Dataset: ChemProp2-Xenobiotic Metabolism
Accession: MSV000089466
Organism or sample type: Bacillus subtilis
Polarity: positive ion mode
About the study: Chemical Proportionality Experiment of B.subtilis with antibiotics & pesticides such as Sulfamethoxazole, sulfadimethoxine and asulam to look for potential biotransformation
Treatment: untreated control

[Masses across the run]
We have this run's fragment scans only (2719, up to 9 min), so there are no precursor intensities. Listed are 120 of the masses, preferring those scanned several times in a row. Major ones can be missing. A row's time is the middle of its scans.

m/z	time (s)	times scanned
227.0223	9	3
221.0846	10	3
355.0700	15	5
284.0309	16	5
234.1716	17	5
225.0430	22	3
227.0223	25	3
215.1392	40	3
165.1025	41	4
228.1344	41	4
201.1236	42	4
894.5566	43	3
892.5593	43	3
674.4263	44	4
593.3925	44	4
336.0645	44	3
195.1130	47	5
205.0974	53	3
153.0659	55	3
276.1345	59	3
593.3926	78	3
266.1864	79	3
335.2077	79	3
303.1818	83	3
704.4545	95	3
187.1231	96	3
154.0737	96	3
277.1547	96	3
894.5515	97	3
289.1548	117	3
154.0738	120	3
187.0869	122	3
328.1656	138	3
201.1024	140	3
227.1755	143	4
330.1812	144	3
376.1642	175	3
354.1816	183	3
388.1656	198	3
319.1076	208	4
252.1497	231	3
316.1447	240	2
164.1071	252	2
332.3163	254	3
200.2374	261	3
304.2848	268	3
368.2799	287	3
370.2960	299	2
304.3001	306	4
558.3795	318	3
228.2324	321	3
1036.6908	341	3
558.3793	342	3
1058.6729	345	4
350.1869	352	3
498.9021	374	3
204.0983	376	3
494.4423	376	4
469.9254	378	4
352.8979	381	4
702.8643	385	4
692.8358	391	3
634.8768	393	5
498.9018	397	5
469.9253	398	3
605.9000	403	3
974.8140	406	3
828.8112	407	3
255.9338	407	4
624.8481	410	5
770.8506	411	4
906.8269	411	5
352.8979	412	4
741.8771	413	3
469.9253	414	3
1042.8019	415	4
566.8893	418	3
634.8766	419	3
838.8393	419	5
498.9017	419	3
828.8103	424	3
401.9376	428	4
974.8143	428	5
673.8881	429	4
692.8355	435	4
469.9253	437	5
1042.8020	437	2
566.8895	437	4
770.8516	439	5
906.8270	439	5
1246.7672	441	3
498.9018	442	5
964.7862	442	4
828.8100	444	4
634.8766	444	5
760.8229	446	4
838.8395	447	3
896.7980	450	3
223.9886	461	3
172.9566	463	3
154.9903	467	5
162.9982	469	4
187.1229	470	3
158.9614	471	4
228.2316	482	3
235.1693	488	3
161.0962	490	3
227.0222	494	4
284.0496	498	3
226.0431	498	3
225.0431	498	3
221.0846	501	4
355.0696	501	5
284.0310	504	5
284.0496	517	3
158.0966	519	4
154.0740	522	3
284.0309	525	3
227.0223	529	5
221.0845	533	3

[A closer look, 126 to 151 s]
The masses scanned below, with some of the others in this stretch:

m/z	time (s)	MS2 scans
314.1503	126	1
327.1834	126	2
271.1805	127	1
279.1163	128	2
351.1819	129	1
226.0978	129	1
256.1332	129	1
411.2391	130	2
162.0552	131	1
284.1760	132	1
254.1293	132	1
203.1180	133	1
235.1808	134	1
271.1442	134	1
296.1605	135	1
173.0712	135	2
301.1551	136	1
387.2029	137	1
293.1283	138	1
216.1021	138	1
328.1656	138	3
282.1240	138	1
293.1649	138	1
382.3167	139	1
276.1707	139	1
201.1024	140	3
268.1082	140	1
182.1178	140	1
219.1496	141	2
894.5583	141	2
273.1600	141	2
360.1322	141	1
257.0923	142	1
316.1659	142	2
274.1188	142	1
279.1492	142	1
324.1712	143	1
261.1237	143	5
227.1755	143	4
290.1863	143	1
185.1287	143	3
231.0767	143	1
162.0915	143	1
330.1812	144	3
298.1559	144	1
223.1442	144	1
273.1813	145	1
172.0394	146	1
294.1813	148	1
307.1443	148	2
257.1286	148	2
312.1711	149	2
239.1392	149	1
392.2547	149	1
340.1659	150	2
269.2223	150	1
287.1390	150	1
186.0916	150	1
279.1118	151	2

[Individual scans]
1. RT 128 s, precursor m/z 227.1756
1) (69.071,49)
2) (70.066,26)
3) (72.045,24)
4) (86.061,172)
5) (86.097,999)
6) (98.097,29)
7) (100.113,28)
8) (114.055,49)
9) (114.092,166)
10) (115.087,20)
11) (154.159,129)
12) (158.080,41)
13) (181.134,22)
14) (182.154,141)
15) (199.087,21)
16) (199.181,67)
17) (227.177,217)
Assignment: Composition C12H23N2O2+; not identified further. Confidence 1.00. Class: Carboxylic acids and derivatives.
Peak formulas, by exact mass:
69.071: C5H9+ loss of C7H14N2O2
86.061: C4H8NO+ loss of C8H15NO
86.097: C5H12N+ loss of C7H11NO2
114.055: C5H8NO2+ loss of C7H15N
114.092: C6H12NO+ loss of C6H11NO
154.159: C10H20N+ loss of C2H3NO2
182.154: C11H20NO+ loss of CH3NO
199.181: C11H23N2O+ loss of CO
227.177: precursor

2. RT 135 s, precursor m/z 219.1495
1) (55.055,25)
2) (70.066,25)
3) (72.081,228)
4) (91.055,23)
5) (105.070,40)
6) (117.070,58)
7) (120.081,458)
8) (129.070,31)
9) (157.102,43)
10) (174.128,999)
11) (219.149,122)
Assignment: Composition C13H19N2O+; not identified further. Confidence 1.00. Class: Carboxylic acids and derivatives.
Chance of each structure:
3-benzyl-6,6-dimethylpiperazin-2-one, CC1(C)CNC(Cc2ccccc2)C(=O)N1 as [M+H]+ 0.15
2-[(2-hydroxy-2-phenylethyl)amino]-3-methylbutanamide, CC(C)C(NCC(O)c1ccccc1)C(N)=O as [M+H-H2O]+ 0.04
something else 0.81
Peak formulas, by exact mass:
72.081: C4H10N+ loss of C9H9NO
105.070: C8H9+ loss of C5H10N2O
117.070: C9H9+ loss of C4H10N2O
120.081: C8H10N+ loss of C5H9NO
157.102: C12H13+ loss of CH6N2O
174.128: C12H16N+ loss of CH3NO
219.149: precursor

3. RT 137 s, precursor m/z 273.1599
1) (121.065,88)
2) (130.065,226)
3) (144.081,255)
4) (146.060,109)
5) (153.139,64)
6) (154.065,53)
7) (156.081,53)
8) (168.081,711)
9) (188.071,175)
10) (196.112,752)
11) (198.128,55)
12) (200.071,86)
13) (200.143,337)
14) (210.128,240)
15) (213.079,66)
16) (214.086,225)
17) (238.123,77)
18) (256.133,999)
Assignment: Likely formula C16H20N2O2 ([M+H]+, ion C16H21N2O2+). Confidence 0.91.
Peak formulas, by exact mass:
121.065: C8H9O+ loss of C8H12N2O
130.065: C9H8N+ loss of C7H13NO2
144.081: C10H10N+ loss of C6H11NO2
146.060: C9H8NO+ loss of C7H13NO
153.139: C9H17N2+ loss of C7H4O2
154.065: C11H8N+ loss of C5H13NO2
156.081: C11H10N+ loss of C5H11NO2
168.081: C12H10N+ loss of C4H11NO2
188.071: C11H10NO2+ loss of C5H11N
196.112: C14H14N+ loss of C2H7NO2
198.128: C14H16N+ loss of C2H5NO2
200.071: C12H10NO2+ loss of C4H11N
200.143: C14H18N+ loss of C2H3NO2
210.128: C15H16N+ loss of CH5NO2
214.086: C13H12NO2+ loss of C3H9N
238.123: C16H16NO+ loss of H2O + NH3
256.133: C16H18NO2+ loss of NH3

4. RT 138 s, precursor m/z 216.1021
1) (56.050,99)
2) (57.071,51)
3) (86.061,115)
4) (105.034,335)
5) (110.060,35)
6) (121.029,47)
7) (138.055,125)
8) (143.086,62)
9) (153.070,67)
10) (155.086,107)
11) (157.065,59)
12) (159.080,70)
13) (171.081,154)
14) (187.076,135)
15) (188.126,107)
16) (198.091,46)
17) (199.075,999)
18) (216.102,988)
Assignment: Likely formula C13H13NO2 ([M+H]+, ion C13H14NO2+). Confidence 0.81.
Peak formulas, by exact mass:
56.050: C3H6N+ loss of C10H8O2
57.071: C4H9+ loss of C9H5NO2
86.061: C4H8NO+ loss of C9H6O
105.034: C7H5O+ loss of C6H9NO
121.029: C7H5O2+ loss of C6H9N
138.055: C7H8NO2+ loss of C6H6
143.086: C11H11+ loss of C2H3NO2
153.070: C12H9+ loss of CH5NO2
155.086: C12H11+ loss of CH3NO2
157.065: C11H9O+ loss of C2H5NO
159.080: C11H11O+ loss of C2H3NO
171.081: C12H11O+ loss of CH3NO
187.076: C12H11O2+ loss of CH3N
198.091: C13H12NO+ loss of H2O
199.075: C13H11O2+ loss of NH3
216.102: precursor

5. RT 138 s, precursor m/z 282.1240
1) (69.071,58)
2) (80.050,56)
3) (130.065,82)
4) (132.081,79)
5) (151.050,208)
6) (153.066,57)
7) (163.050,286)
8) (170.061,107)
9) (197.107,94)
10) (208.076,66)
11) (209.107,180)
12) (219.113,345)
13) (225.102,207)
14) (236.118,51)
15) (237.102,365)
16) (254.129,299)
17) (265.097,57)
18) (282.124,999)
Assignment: Composition C16H16N3O2+; not identified further. Confidence 0.99.
Peak formulas, by exact mass:
69.071: C5H9+
80.050: C5H6N+
130.065: C9H8N+ loss of C7H8N2O2
132.081: C9H10N+ loss of C7H6N2O2
151.050: C7H7N2O2+ loss of C9H9N
153.066: C7H9N2O2+ loss of C9H7N
163.050: C8H7N2O2+ loss of C8H9N
170.061: C11H8NO+ loss of C5H8N2O
197.107: C13H13N2+ loss of C3H3NO2
208.076: C14H10NO+ loss of C2H6N2O
209.107: C14H13N2+ loss of C2H3NO2
225.102: C14H13N2O+ loss of C2H3NO
236.118: C15H14N3+ loss of CH2O2
237.102: C15H13N2O+ loss of CH3NO
254.129: C15H16N3O+ loss of CO
265.097: C16H13N2O2+ loss of NH3
282.124: precursor

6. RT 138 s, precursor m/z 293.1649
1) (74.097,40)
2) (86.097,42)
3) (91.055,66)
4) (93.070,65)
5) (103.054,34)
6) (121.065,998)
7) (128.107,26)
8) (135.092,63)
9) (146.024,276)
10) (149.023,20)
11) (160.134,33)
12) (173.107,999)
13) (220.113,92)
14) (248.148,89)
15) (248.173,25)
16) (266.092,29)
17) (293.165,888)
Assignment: Composition C19H21N2O+; not identified further. Confidence 1.00.
Peak formulas, by exact mass:
74.097: C4H12N+
86.097: C5H12N+
91.055: C7H7+
93.070: C7H9+
121.065: C8H9O+ loss of C11H12N2
135.092: C8H11N2+ loss of C11H10O
173.107: C11H13N2+ loss of C8H8O
220.113: C16H14N+ loss of C3H7NO
293.165: precursor

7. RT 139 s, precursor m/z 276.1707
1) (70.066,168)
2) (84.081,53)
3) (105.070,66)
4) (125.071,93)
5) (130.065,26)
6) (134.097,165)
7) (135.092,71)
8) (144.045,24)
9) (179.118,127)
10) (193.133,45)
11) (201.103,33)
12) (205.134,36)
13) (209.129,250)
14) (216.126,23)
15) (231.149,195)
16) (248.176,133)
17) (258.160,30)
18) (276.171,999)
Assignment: Composition C15H22N3O2+; not identified further. Confidence 1.00. Class: Carboxylic acids and derivatives.
Peak formulas, by exact mass:
70.066: C4H8N+
84.081: C5H10N+ loss of C10H12N2O2
105.070: C8H9+ loss of C7H13N3O2
125.071: C6H9N2O+ loss of C9H13NO
130.065: C9H8N+ loss of C6H14N2O2
134.097: C9H12N+ loss of C6H10N2O2
135.092: C8H11N2+ loss of C7H11NO2
144.045: C9H6NO+ loss of C6H16N2O
179.118: C10H15N2O+ loss of C5H7NO
193.133: C11H17N2O+ loss of C4H5NO
201.103: C12H13N2O+ loss of C3H9NO
205.134: C12H17N2O+ loss of C3H5NO
209.129: C11H17N2O2+ loss of C4H5N
231.149: C14H19N2O+ loss of CH3NO
248.176: C14H22N3O+ loss of CO
258.160: C15H20N3O+ loss of H2O
276.171: precursor

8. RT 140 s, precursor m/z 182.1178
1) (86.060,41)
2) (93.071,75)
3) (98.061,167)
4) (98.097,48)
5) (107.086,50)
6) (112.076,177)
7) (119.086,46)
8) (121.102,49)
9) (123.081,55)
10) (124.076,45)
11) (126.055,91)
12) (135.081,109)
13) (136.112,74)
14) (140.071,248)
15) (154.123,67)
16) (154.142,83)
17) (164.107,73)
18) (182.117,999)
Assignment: Composition C10H16NO2+; not identified further. Confidence 0.99.
Peak formulas, by exact mass:
86.060: C4H8NO+ loss of C6H8O
93.071: C7H9+ loss of C3H7NO2
98.061: C5H8NO+ loss of C5H8O
98.097: C6H12N+ loss of C4H4O2
107.086: C8H11+ loss of C2H5NO2
112.076: C6H10NO+ loss of C4H6O
119.086: C9H11+ loss of CH5NO2
121.102: C9H13+ loss of CH3NO2
123.081: C8H11O+ loss of C2H5NO
124.076: C7H10NO+ loss of C3H6O
126.055: C6H8NO2+ loss of C4H8
135.081: C9H11O+ loss of CH5NO
136.112: C9H14N+ loss of CH2O2
140.071: C7H10NO2+ loss of C3H6
154.123: C9H16NO+ loss of CO
164.107: C10H14NO+ loss of H2O
182.117: precursor

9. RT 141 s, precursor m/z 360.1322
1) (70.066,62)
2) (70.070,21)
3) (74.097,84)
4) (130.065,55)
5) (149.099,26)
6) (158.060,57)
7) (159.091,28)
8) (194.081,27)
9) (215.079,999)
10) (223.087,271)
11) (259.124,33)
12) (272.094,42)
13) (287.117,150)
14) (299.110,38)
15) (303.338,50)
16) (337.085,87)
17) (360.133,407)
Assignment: Likely formula C19H19N3O3 ([M+Na]+, ion C19H19N3NaO3+). This ion alone may not settle the call. Confidence 0.77.
Peak formulas, by exact mass:
70.066: C4H8N+
74.097: C4H12N+
130.065: C9H8N+
158.060: C10H8NO+
215.079: C10H12N2NaO2+ loss of C9H7NO
223.087: C14H11N2O+ loss of C5H8NNaO2
287.117: C17H16N2NaO+ loss of C2H3NO2
360.133: precursor

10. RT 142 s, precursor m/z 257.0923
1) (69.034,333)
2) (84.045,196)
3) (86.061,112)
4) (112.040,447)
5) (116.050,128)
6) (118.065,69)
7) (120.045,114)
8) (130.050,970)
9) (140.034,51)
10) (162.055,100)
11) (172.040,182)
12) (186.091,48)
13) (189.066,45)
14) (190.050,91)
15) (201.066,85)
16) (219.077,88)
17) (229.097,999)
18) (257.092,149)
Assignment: Composition C14H13N2O3+; not identified further. Confidence 1.00.
Peak formulas, by exact mass:
69.034: C4H5O+ loss of C10H8N2O2
84.045: C4H6NO+ loss of C10H7NO2
86.061: C4H8NO+ loss of C10H5NO2
112.040: C5H6NO2+ loss of C9H7NO
116.050: C8H6N+ loss of C6H7NO3
118.065: C8H8N+ loss of C6H5NO3
120.045: C7H6NO+ loss of C7H7NO2
130.050: C5H8NO3+ loss of C9H5N
140.034: C6H6NO3+ loss of C8H7N
162.055: C9H8NO2+ loss of C5H5NO
172.040: C10H6NO2+ loss of C4H7NO
186.091: C12H12NO+ loss of C2HNO2
189.066: C10H9N2O2+ loss of C4H4O
190.050: C10H8NO3+ loss of C4H5N
201.066: C11H9N2O2+ loss of C3H4O
219.077: C11H11N2O3+ loss of C3H2
229.097: C13H13N2O2+ loss of CO
257.092: precursor

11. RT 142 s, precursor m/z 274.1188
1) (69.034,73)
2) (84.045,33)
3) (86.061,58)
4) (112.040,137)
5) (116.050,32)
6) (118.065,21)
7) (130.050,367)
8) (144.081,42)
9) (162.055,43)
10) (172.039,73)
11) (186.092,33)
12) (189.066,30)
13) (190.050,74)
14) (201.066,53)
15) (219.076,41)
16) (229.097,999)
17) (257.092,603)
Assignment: Composition C14H16N3O3+; not identified further. Confidence 0.99.
Peak formulas, by exact mass:
69.034: C4H5O+
86.061: C4H8NO+ loss of C10H8N2O2
112.040: C5H6NO2+ loss of C9H10N2O
130.050: C5H8NO3+ loss of C9H8N2
144.081: C10H10N+ loss of C4H6N2O3
162.055: C9H8NO2+ loss of C5H8N2O
172.039: C10H6NO2+ loss of C4H10N2O
190.050: C10H8NO3+ loss of C4H8N2
201.066: C11H9N2O2+ loss of C3H7NO
219.076: C11H11N2O3+ loss of C3H5N
229.097: C13H13N2O2+ loss of CH3NO
257.092: C14H13N2O3+ loss of NH3

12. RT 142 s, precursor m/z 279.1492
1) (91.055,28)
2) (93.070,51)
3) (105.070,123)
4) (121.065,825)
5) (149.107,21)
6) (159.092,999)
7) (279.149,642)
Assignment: Likely formula C18H18N2O ([M+H]+, ion C18H19N2O+). Confidence 0.76. Class: Quinolines and derivatives.
Chance of each structure for C18H18N2O [M+H]+:
4-[2-(quinolin-2-ylmethylamino)ethyl]phenol, Oc1ccc(CCNCc2ccc3ccccc3n2)cc1 0.15
4-[2-[(2-methylquinolin-4-yl)amino]ethyl]phenol, Cc1cc(NCCc2ccc(O)cc2)c2ccccc2n1 0.15
something else 0.70
Peak formulas, by exact mass:
93.070: C7H9+ loss of C11H10N2O
105.070: C8H9+ loss of C10H10N2O
121.065: C8H9O+ loss of C10H10N2
159.092: C10H11N2+ loss of C8H8O
279.149: precursor

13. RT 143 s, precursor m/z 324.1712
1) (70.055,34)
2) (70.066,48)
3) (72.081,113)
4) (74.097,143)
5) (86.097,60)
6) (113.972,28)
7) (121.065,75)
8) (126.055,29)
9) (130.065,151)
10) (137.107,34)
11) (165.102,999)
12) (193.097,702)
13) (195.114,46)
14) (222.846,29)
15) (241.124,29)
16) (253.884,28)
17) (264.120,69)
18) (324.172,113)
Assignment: Ion formula probably C19H22N3O2+. Confidence 0.72.
Peak formulas, by exact mass:
70.066: C4H8N+
72.081: C4H10N+
74.097: C4H12N+
86.097: C5H12N+
121.065: C8H9O+
130.065: C9H8N+ loss of C10H14N2O2
165.102: C9H13N2O+ loss of C10H9NO
193.097: C10H13N2O2+ loss of C9H9N
195.114: C10H15N2O2+ loss of C9H7N
324.172: precursor

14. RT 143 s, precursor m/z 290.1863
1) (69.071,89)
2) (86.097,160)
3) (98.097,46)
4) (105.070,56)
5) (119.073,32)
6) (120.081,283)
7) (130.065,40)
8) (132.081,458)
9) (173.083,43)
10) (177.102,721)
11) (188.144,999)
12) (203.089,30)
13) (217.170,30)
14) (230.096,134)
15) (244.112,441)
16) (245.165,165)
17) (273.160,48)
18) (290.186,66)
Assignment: Appears at about the same time as scan 3, and the two masses fit one molecule, C16H20N2O2, as [M+H]+ there and [M+NH4]+ here. That would make the ion C16H24N3O2+.
Peak formulas, by exact mass:
69.071: C5H9+
86.097: C5H12N+
98.097: C6H12N+ loss of C10H12N2O2
105.070: C8H9+ loss of C8H15N3O2
120.081: C8H10N+ loss of C8H14N2O2
130.065: C9H8N+ loss of C7H16N2O2
132.081: C9H10N+ loss of C7H14N2O2
177.102: C10H13N2O+ loss of C6H11NO
188.144: C13H18N+ loss of C3H6N2O2
245.165: C15H21N2O+ loss of CH3NO
273.160: C16H21N2O2+ loss of NH3
290.186: precursor

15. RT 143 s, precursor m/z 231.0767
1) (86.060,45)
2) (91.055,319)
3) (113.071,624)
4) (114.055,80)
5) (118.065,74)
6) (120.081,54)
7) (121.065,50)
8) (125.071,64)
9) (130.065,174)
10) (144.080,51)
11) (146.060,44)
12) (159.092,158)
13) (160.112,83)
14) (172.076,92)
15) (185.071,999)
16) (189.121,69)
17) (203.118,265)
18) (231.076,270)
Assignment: Composition C12H11N2O3+; not identified further. Confidence 0.98.
Peak formulas, by exact mass:
91.055: C7H7+ loss of C5H4N2O3
118.065: C8H8N+ loss of C4H3NO3
121.065: C8H9O+ loss of C4H2N2O2
130.065: C9H8N+ loss of C3H3NO3
144.080: C10H10N+ loss of C2HNO3
146.060: C9H8NO+ loss of C3H3NO2
159.092: C10H11N2+ loss of C2O3
172.076: C11H10NO+ loss of CHNO2
185.071: C11H9N2O+ loss of CH2O2
231.076: precursor

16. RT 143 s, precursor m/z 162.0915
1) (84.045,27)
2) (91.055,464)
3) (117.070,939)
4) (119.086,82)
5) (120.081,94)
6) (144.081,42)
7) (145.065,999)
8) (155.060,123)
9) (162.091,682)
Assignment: Composition C10H12NO+; not identified further. Confidence 0.99.
Peak formulas, by exact mass:
91.055: C7H7+ loss of C3H5NO
117.070: C9H9+ loss of CH3NO
119.086: C9H11+ loss of HNCO
120.081: C8H10N+ loss of C2H2O
144.081: C10H10N+ loss of H2O
145.065: C10H9O+ loss of NH3
162.091: precursor

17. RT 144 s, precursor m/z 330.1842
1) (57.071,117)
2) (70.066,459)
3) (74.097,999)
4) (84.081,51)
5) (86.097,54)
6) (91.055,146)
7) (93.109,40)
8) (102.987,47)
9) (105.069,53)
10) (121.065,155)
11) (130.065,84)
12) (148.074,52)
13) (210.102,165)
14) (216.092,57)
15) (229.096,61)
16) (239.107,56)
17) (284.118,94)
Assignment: Small ions: 130.065 C9H8N+, 121.065 C8H9O+, 91.055 C7H7+, 86.097 C5H12N+, 84.081 C5H10N+.

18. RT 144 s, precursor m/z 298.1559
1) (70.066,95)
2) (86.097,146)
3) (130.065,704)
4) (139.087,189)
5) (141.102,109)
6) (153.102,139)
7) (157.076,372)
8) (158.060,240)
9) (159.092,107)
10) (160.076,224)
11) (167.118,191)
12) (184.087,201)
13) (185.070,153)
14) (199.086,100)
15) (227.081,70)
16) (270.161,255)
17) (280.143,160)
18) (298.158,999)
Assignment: Neutral losses: CO to 270.161. Tentative formulas, best first: C17H20N3O2+ 0.57. If right, neutral C17H19N3O2, [M+H]+. Assuming C17H20N3O2+: fragment formulas: 270.161 C16H20N3O+, 227.081 C13H11N2O2+, 199.086 C12H11N2O+, 185.070 C11H9N2O+, 184.087 C11H10N3+, 167.118 C9H15N2O+, 160.076 C10H10NO+, 159.092 C10H11N2+, 158.060 C10H8NO+, 157.076 C10H9N2+, 153.102 C8H13N2O+, 141.102 C7H13N2O+, 139.087 C7H11N2O+, 130.065 C9H8N+, 86.097 C5H12N+, 70.066 C4H8N+. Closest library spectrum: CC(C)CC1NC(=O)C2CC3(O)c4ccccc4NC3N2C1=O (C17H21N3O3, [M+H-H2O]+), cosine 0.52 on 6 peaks; too weak to name it.

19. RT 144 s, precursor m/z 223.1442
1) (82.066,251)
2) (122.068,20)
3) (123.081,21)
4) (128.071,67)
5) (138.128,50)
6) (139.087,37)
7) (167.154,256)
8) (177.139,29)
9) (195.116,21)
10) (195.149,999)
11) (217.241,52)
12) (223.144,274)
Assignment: Composition C12H19N2O2+; not identified further. Confidence 1.00. Class: Carboxylic acids and derivatives.
Peak formulas, by exact mass:
82.066: C5H8N+ loss of C7H11NO2
128.071: C6H10NO2+ loss of C6H9N
138.128: C9H16N+ loss of C3H3NO2
167.154: C10H19N2+ loss of C2O2
195.149: C11H19N2O+ loss of CO
223.144: precursor

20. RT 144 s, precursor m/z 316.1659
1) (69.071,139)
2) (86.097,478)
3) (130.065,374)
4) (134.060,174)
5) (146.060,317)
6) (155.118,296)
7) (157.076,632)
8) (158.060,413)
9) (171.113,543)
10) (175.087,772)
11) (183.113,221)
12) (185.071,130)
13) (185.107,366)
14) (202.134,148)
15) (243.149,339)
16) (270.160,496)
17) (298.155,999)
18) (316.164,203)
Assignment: Level 2: C17H21N3O3 | [M+H]+ | N1C(=O)C2CC3(O)c4ccccc4NC3N2C(=O)C1CC(C)C Regioisomers cannot be ruled out by MS2. Compound class: Indoles and derivatives.
Peak formulas, by exact mass:
86.097: C5H12N+
130.065: C9H8N+ loss of C8H14N2O3
134.060: C8H8NO+ loss of C9H14N2O2
146.060: C9H8NO+ loss of C8H14N2O2
155.118: C8H15N2O+ loss of C9H7NO2
157.076: C10H9N2+ loss of C7H13NO3
158.060: C10H8NO+ loss of C7H14N2O2
171.113: C8H15N2O2+ loss of C9H7NO
175.087: C10H11N2O+ loss of C7H11NO2
183.113: C9H15N2O2+ loss of C8H7NO
185.071: C11H9N2O+ loss of C6H13NO2
243.149: C15H19N2O+ loss of C2H3NO2
270.160: C16H20N3O+ loss of CH2O2
298.155: C17H20N3O2+ loss of H2O
316.164: precursor

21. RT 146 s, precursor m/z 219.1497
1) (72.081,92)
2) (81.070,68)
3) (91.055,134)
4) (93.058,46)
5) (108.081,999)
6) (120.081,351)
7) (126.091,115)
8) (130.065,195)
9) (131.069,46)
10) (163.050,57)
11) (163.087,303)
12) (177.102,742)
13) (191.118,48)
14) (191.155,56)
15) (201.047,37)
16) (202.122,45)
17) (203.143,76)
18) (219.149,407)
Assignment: Composition C13H19N2O+; not identified further. Confidence 0.96.
Peak formulas, by exact mass:
72.081: C4H10N+ loss of C9H9NO
81.070: C6H9+ loss of C7H10N2O
91.055: C7H7+ loss of C6H12N2O
108.081: C7H10N+ loss of C6H9NO
120.081: C8H10N+ loss of C5H9NO
126.091: C7H12NO+ loss of C6H7N
130.065: C9H8N+ loss of C4H11NO
163.087: C9H11N2O+ loss of C4H8
177.102: C10H13N2O+ loss of C3H6
191.118: C11H15N2O+ loss of C2H4
191.155: C12H19N2+ loss of CO
202.122: C13H16NO+ loss of NH3
219.149: precursor

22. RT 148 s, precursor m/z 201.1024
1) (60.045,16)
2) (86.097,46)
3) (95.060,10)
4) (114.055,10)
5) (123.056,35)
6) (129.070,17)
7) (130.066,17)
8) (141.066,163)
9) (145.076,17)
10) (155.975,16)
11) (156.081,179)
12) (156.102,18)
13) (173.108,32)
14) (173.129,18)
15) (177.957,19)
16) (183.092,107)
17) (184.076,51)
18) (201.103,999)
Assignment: Composition C12H13N2O+; not identified further. Confidence 0.98.
Peak formulas, by exact mass:
60.045: C2H6NO+ loss of C10H7N
95.060: C5H7N2+ loss of C7H6O
123.056: C6H7N2O+ loss of C6H6
129.070: C10H9+ loss of C2H4N2O
130.066: C9H8N+ loss of C3H5NO
145.076: C9H9N2+ loss of C3H4O
156.081: C11H10N+ loss of CH3NO
173.108: C11H13N2+ loss of CO
183.092: C12H11N2+ loss of H2O
184.076: C12H10NO+ loss of NH3
201.103: precursor

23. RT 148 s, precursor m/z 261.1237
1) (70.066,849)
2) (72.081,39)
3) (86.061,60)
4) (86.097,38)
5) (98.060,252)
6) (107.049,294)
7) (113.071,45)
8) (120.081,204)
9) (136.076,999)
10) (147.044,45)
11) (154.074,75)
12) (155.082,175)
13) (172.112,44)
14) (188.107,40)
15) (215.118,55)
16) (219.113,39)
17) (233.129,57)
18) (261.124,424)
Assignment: Neutral formula C14H16N2O3 ([M+H]+); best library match cyclo(tyrosyl-prolyl), SMILES O=C1C(Cc2ccc(O)cc2)N=C(O)C2CCCN12. (Organic acids and derivatives / Carboxylic acids and derivatives).
Peak formulas, by exact mass:
70.066: C4H8N+ pyrrolinium (proline/pyrrolidine immonium)
98.060: C5H8NO+ loss of C9H9NO2
107.049: C7H7O+ hydroxybenzyl
113.071: C5H9N2O+ loss of C9H8O2
136.076: C8H10NO+ tyrosine immonium
147.044: C9H7O2+ loss of C5H10N2O
155.082: C7H11N2O2+ loss of C7H6O
188.107: C12H14NO+ loss of C2H3NO2
233.129: C13H17N2O2+ loss of CO
261.124: precursor

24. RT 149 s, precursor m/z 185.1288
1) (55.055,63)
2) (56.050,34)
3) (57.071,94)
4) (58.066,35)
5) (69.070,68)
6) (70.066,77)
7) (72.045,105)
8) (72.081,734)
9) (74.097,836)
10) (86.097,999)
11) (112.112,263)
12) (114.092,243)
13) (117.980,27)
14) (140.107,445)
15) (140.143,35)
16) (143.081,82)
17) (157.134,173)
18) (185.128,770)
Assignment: Composition C9H17N2O2+; not identified further. Confidence 1.00. Class: Carboxylic acids and derivatives.
Chance of each structure for C9H16N2O2 [M+H]+:
3-methyl-6-(2-methylpropyl)piperazine-2,5-dione, CC(C)CC1NC(=O)C(C)NC1=O 0.16
3-[(2S)-Butan-2-yl]-6-methylpiperazine-2,5-dione, CCC(C)C1NC(=O)C(C)NC1=O 0.08
something else 0.76
Peak formulas, by exact mass:
55.055: C4H7+ loss of C5H10N2O2
57.071: C4H9+ loss of C5H8N2O2
69.070: C5H9+ loss of C4H8N2O2
70.066: C4H8N+ loss of C5H9NO2
72.045: C3H6NO+ loss of C6H11NO
72.081: C4H10N+ loss of C5H7NO2
74.097: C4H12N+ loss of C5H5NO2
86.097: C5H12N+ loss of C4H5NO2
112.112: C7H14N+ loss of C2H3NO2
114.092: C6H12NO+ loss of C3H5NO
140.107: C8H14NO+ loss of CH3NO
143.081: C6H11N2O2+ loss of C3H6
157.134: C8H17N2O+ loss of CO
185.128: precursor

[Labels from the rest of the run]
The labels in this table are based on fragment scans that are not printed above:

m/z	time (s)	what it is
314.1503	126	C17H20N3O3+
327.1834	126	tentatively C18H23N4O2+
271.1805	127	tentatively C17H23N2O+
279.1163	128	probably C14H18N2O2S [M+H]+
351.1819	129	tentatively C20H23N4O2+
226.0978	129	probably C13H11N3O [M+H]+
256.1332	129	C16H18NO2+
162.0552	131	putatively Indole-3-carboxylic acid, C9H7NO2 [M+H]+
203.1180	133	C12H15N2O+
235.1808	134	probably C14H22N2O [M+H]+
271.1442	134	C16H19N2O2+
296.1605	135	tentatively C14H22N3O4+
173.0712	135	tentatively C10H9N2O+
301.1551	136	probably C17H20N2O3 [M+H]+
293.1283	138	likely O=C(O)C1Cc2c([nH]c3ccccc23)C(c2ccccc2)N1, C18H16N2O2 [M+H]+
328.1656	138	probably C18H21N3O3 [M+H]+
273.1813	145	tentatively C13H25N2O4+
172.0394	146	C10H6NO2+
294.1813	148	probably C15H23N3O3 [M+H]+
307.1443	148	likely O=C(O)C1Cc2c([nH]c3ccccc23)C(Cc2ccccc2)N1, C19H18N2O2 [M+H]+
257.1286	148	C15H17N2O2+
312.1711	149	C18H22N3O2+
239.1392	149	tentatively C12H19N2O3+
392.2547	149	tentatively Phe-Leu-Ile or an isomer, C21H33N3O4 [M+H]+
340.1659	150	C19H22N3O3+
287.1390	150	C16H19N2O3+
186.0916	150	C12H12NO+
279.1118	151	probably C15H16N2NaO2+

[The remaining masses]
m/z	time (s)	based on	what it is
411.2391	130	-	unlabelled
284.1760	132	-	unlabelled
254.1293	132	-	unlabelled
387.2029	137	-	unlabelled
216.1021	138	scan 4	probably C13H13NO2 [M+H]+
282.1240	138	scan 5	C16H16N3O2+
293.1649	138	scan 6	C19H21N2O+
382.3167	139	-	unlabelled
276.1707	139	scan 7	C15H22N3O2+
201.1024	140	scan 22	C12H13N2O+
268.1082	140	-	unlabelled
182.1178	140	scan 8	C10H16NO2+
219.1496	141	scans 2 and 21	C13H19N2O+
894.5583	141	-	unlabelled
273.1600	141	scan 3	probably C16H20N2O2 [M+H]+
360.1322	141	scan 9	probably C19H19N3O3 [M+Na]+
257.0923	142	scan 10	C14H13N2O3+
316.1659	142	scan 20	putatively CC(C)CC1NC(=O)C2CC3(O)c4ccccc4NC3N2C1=O or an isomer, C17H21N3O3 [M+H]+
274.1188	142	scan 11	C14H16N3O3+
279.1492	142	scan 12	probably C18H18N2O [M+H]+
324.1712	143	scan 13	tentatively C19H22N3O2+
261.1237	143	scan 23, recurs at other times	putatively cyclo(tyrosyl-prolyl), C14H16N2O3 [M+H]+ (perhaps background, or a peak's tail)
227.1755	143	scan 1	C12H23N2O2+
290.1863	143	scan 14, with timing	probably [M+NH4]+ of the molecule that gives 273.1600 (C16H20N2O2)
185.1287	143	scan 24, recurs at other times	C9H17N2O2+ (perhaps background, or a peak's tail)
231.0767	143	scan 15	C12H11N2O3+
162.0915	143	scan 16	C10H12NO+
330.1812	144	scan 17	unlabelled
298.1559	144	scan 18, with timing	probably [M+H-H2O]+ of the molecule that gives 316.1659 (putatively CC(C)CC1NC(=O)C2CC3(O)c4ccccc4NC3N2C1=O or an isomer)
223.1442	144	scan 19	C12H19N2O2+
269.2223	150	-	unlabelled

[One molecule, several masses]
- At 141 s, 2 masses probably come from one molecule, C16H20N2O2: 273.1600 [M+H]+ and 290.1863 [M+NH4]+.
- At 142 s, 2 masses probably come from one molecule, putatively CC(C)CC1NC(=O)C2CC3(O)c4ccccc4NC3N2C1=O or an isomer (C17H21N3O3): 316.1659 [M+H]+ and 298.1559 [M+H-H2O]+.